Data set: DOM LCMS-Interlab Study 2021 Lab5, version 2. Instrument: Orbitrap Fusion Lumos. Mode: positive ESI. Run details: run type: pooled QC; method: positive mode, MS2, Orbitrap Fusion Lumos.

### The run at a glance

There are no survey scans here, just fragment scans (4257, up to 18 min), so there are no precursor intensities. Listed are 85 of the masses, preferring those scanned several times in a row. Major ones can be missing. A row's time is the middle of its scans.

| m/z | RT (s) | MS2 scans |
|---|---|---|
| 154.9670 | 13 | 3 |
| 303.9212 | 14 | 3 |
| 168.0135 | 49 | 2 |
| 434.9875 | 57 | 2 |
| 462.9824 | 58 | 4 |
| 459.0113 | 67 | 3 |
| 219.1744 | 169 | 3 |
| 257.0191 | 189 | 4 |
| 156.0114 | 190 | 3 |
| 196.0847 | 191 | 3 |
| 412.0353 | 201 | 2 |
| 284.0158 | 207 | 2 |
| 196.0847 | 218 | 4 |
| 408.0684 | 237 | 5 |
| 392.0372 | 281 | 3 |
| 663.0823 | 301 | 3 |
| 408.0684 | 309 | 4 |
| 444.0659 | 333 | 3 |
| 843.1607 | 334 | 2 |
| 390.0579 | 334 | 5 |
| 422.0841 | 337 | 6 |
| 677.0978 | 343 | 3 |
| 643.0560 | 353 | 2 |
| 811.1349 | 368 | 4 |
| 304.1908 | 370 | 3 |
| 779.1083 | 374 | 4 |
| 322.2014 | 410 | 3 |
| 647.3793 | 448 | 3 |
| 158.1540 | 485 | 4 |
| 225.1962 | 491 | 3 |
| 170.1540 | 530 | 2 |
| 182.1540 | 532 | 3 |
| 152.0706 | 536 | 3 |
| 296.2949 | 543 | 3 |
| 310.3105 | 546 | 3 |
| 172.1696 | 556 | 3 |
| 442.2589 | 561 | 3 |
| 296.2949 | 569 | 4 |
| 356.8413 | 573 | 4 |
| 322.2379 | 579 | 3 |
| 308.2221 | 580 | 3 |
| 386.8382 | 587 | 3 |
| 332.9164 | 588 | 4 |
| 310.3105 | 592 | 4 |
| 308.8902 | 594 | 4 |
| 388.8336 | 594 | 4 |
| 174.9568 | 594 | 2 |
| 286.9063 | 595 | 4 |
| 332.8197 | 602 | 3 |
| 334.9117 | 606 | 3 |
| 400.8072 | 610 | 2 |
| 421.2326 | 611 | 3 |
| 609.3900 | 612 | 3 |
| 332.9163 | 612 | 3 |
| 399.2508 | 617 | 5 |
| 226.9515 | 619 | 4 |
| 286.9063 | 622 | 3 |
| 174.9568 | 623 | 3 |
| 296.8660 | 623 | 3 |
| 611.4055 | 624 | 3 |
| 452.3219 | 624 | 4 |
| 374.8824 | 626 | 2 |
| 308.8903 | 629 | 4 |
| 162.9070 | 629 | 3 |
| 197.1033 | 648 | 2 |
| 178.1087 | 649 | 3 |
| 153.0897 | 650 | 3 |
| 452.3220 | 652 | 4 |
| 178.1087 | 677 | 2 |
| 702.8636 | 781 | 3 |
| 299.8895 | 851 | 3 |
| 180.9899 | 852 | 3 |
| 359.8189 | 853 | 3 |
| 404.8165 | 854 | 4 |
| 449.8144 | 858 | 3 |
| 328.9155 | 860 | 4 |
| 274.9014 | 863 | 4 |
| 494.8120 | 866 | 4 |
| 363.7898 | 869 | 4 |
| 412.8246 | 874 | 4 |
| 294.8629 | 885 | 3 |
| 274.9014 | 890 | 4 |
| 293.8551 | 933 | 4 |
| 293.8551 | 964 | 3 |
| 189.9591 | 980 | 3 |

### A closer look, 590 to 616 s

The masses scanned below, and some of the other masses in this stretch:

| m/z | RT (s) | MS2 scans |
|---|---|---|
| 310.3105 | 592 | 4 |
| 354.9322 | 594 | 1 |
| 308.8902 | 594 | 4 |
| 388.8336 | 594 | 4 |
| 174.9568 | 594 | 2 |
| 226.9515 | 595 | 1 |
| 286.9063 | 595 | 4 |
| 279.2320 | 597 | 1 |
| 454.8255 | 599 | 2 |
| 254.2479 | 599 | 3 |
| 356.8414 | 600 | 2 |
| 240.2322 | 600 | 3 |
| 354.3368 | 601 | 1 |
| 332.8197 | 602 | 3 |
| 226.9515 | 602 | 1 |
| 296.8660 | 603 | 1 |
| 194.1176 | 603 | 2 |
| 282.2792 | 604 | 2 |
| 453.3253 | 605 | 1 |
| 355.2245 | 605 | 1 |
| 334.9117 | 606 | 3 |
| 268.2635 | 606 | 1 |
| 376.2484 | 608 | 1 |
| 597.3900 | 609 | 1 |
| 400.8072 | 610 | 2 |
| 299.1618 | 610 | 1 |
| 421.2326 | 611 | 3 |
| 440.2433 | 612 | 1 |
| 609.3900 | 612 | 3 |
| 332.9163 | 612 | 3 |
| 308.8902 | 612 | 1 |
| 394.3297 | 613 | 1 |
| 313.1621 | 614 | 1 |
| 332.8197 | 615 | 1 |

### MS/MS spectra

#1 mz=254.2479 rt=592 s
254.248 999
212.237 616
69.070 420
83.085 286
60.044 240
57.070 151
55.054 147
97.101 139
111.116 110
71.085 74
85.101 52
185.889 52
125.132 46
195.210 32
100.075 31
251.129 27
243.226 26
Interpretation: C16H32NO+; most likely C16H31NO as [M+H]+. No structure assigned. Estimated probability 0.81.
Peak formulas, by exact mass:
  254.248 C16H32NO+ precursor
  212.237 C14H30N+ (loss of C2H2O)
  195.210 C14H27+ (loss of C2H5NO)
  125.132 C9H17+
  111.116 C8H15+
  100.075 C5H10NO+
  97.101 C7H13+
  85.101 C6H13+
  83.085 C6H11+
  71.085 C5H11+
  69.070 C5H9+
  60.044 C2H6NO+
  57.070 C4H9+
  55.054 C4H7+

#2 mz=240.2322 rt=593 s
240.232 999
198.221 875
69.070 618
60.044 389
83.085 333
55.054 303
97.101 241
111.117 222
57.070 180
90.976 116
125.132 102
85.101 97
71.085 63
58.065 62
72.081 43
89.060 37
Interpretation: The ion is C15H30NO+. Estimated probability 1.00.
Peak formulas, by exact mass:
  240.232 C15H30NO+ precursor
  198.221 C13H28N+ (loss of C2H2O)
  125.132 C9H17+
  111.117 C8H15+
  97.101 C7H13+
  85.101 C6H13+
  83.085 C6H11+
  72.081 C4H10N+
  71.085 C5H11+
  69.070 C5H9+
  60.044 C2H6NO+
  58.065 C3H8N+
  57.070 C4H9+
  55.054 C4H7+

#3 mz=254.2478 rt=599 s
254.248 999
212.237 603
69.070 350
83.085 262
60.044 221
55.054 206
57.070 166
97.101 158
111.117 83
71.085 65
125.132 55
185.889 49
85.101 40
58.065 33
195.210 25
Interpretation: The ion is C16H32NO+. Estimated probability 1.00.
Peak formulas, by exact mass:
  254.248 C16H32NO+ precursor
  212.237 C14H30N+ (loss of C2H2O)
  195.210 C14H27+ (loss of C2H5NO)
  125.132 C9H17+
  111.117 C8H15+
  97.101 C7H13+
  85.101 C6H13+
  83.085 C6H11+
  71.085 C5H11+
  69.070 C5H9+
  60.044 C2H6NO+
  58.065 C3H8N+
  57.070 C4H9+
  55.054 C4H7+

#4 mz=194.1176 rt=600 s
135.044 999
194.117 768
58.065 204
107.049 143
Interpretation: C11H16NO2+; most likely C11H16NO2 as [M]+. No structure assigned. Estimated probability 0.87.
Peak formulas, by exact mass:
  194.117 C11H16NO2+ precursor
  135.044 C8H7O2+ (loss of C3H9N)
  107.049 C7H7O+ (loss of C4H9NO)
  58.065 C3H8N+
Structure candidates for C11H16NO2 [M]+, most likely first:
  (4-carboxyphenyl)methyl-trimethylazanium, C[N+](C)(C)Cc1ccc(C(=O)O)cc1: 0.57
  (3-carboxyphenyl)methyl-trimethylazanium, C[N+](C)(C)Cc1cccc(C(=O)O)c1: 0.06
  other: 0.37

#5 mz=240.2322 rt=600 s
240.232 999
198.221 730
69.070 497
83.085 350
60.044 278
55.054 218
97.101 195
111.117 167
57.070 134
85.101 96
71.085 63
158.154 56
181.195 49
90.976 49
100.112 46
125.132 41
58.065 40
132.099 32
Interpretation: The ion is C15H30NO+. Estimated probability 1.00.
Peak formulas, by exact mass:
  240.232 C15H30NO+ precursor
  198.221 C13H28N+ (loss of C2H2O)
  181.195 C13H25+ (loss of C2H5NO)
  158.154 C9H20NO+ (loss of C6H10)
  125.132 C9H17+
  111.117 C8H15+
  100.112 C6H14N+
  97.101 C7H13+
  85.101 C6H13+
  83.085 C6H11+
  71.085 C5H11+
  69.070 C5H9+
  60.044 C2H6NO+
  58.065 C3H8N+
  57.070 C4H9+
  55.054 C4H7+

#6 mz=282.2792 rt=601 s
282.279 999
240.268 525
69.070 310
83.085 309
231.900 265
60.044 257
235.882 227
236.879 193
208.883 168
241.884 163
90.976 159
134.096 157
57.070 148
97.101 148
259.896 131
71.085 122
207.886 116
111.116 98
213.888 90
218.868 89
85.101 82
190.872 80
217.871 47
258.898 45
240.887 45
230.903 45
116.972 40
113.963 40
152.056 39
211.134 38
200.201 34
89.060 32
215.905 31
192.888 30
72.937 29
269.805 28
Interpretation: The ion is C18H36NO+. Estimated probability 1.00.
Peak formulas, by exact mass:
  282.279 C18H36NO+ precursor
  240.268 C16H34N+ (loss of C2H2O)
  200.201 C12H26NO+ (loss of C6H10)
  111.116 C8H15+
  97.101 C7H13+
  85.101 C6H13+
  83.085 C6H11+
  71.085 C5H11+
  69.070 C5H9+
  60.044 C2H6NO+
  57.070 C4H9+
Structure candidates, most likely first:
  CCCCCCC=CCCCCCCCCNC(C)=O as [M+H]+ (in silico): 0.09
  N-[(2S,3R)-3-hydroxyhexadecan-2-yl]acetamide, CCCCCCCCCCCCCC(O)C(C)NC(C)=O as [M+H-H2O]+: 0.03
  other: 0.88

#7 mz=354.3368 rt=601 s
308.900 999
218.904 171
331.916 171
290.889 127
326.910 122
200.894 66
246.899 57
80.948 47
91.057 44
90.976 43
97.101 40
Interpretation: Tentative composition C22H44NO2+. Some main peaks are unassigned, so the spectrum may be mixed.

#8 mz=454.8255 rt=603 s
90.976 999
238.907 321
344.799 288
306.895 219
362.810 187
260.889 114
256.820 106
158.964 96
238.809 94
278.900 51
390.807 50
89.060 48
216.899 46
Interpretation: Likely inorganic or metal-containing ion. Estimated probability 0.80.

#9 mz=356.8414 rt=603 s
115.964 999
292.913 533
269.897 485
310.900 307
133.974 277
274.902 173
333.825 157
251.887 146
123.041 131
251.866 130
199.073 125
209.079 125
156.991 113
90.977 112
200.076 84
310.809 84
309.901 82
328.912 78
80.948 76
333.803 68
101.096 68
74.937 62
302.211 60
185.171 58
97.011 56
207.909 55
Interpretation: Likely inorganic or metal-containing ion. Estimated probability 0.80.

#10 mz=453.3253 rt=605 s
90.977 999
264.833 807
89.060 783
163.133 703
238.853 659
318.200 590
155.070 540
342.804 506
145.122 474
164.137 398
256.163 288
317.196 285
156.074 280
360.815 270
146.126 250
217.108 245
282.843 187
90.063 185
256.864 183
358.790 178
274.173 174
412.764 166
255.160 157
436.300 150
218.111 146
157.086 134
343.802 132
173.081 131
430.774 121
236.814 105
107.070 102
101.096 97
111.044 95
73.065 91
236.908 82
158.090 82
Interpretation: Not annotated.

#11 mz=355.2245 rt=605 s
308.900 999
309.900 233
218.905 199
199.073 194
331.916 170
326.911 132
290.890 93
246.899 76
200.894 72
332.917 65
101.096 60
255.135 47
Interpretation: The ion is C16H36O6P+. A better scan would help confirm this. Some main peaks are unassigned, so the spectrum may be mixed.

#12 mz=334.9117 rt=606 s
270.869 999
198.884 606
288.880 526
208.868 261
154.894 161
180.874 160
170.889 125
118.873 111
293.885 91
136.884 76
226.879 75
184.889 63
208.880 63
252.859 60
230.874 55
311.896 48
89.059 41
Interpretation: Likely inorganic or metal-containing ion. Estimated probability 0.80.

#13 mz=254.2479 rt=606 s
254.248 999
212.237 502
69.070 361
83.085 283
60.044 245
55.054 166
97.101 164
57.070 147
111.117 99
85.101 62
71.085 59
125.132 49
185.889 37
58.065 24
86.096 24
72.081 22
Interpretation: The ion is C16H32NO+. Estimated probability 1.00.
Peak formulas, by exact mass:
  254.248 C16H32NO+ precursor
  212.237 C14H30N+ (loss of C2H2O)
  125.132 C9H17+
  111.117 C8H15+
  97.101 C7H13+
  86.096 C5H12N+
  85.101 C6H13+
  83.085 C6H11+
  72.081 C4H10N+
  71.085 C5H11+
  69.070 C5H9+
  60.044 C2H6NO+
  58.065 C3H8N+
  57.070 C4H9+
  55.054 C4H7+

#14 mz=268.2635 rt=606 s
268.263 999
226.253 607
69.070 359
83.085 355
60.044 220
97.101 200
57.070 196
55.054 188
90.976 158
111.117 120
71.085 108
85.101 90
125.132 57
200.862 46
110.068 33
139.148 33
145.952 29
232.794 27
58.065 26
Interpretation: Tentative composition C17H34NO+. Estimated probability 0.88.
Peak formulas, by exact mass:
  268.263 C17H34NO+ precursor
  226.253 C15H32N+ (loss of C2H2O)
  139.148 C10H19+
  125.132 C9H17+
  111.117 C8H15+
  97.101 C7H13+
  85.101 C6H13+
  83.085 C6H11+
  71.085 C5H11+
  69.070 C5H9+
  60.044 C2H6NO+
  58.065 C3H8N+
  57.070 C4H9+
  55.054 C4H7+

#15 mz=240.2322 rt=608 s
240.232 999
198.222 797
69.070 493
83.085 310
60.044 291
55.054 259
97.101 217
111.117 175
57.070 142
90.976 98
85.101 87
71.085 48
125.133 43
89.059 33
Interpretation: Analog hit: N-(10-hydroxy-10-methylundecyl)acetamide | CC(=O)NCCCCCCCCCC(C)(C)O | [M+H-H2O]+ | delta +14.0157 | +CH2. That gives C15H30NO+. Probably one more CH2 (methylated form or homolog); the site is not known. The scaffold is a hypothesis.
Peak formulas, by exact mass:
  240.232 C15H30NO+ precursor
  198.222 C13H28N+ (loss of C2H2O)
  125.133 C9H17+
  111.117 C8H15+
  97.101 C7H13+
  85.101 C6H13+
  83.085 C6H11+
  71.085 C5H11+
  69.070 C5H9+
  60.044 C2H6NO+
  57.070 C4H9+
  55.054 C4H7+

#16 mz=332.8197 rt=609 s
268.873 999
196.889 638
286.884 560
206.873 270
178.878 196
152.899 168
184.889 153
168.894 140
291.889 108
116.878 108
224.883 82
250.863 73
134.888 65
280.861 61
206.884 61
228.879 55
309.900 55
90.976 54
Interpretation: Likely inorganic or metal-containing ion. Estimated probability 0.80.

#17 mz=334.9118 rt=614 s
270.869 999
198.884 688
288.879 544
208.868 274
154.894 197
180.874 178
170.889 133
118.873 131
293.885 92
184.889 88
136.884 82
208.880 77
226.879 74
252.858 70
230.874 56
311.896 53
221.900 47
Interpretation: Likely inorganic or metal-containing ion. Estimated probability 0.80.

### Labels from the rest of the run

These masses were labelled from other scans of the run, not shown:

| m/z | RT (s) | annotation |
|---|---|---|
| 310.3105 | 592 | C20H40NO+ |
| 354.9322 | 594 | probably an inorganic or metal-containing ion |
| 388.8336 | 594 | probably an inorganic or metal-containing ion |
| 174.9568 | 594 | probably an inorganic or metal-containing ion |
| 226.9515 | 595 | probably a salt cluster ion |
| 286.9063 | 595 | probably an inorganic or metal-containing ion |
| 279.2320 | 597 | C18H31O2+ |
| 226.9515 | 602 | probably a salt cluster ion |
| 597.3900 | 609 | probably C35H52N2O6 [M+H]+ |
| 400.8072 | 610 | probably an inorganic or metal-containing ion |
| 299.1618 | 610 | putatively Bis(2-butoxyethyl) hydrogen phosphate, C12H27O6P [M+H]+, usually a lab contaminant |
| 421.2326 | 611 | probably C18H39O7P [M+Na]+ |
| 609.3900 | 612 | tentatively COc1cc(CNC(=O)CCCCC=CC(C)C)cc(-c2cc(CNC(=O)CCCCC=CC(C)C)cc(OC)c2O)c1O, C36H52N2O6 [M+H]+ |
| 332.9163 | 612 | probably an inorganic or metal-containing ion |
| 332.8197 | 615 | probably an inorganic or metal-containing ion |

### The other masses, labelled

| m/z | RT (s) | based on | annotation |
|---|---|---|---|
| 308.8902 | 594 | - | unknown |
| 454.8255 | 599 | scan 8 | probably an inorganic or metal-containing ion |
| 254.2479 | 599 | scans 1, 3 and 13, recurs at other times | probably C16H31NO [M+H]+ (perhaps background, or a peak's tail) |
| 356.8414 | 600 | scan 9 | probably an inorganic or metal-containing ion |
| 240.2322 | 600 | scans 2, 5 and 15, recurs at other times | C15H30NO+ (perhaps background, or a peak's tail) |
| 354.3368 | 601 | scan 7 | tentatively C22H44NO2+ (the spectrum may be mixed) |
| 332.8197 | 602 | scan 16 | probably an inorganic or metal-containing ion |
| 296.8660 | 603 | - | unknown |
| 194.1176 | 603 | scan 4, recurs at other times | probably C11H16NO2 [M]+ (perhaps background, or a peak's tail) |
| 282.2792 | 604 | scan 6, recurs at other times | C18H36NO+ (perhaps background, or a peak's tail) |
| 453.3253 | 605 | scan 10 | unknown |
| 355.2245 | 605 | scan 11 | probably C16H36O6P+ (the spectrum may be mixed) |
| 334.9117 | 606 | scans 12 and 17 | probably an inorganic or metal-containing ion |
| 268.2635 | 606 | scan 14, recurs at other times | tentatively C17H34NO+ (perhaps background, or a peak's tail) |
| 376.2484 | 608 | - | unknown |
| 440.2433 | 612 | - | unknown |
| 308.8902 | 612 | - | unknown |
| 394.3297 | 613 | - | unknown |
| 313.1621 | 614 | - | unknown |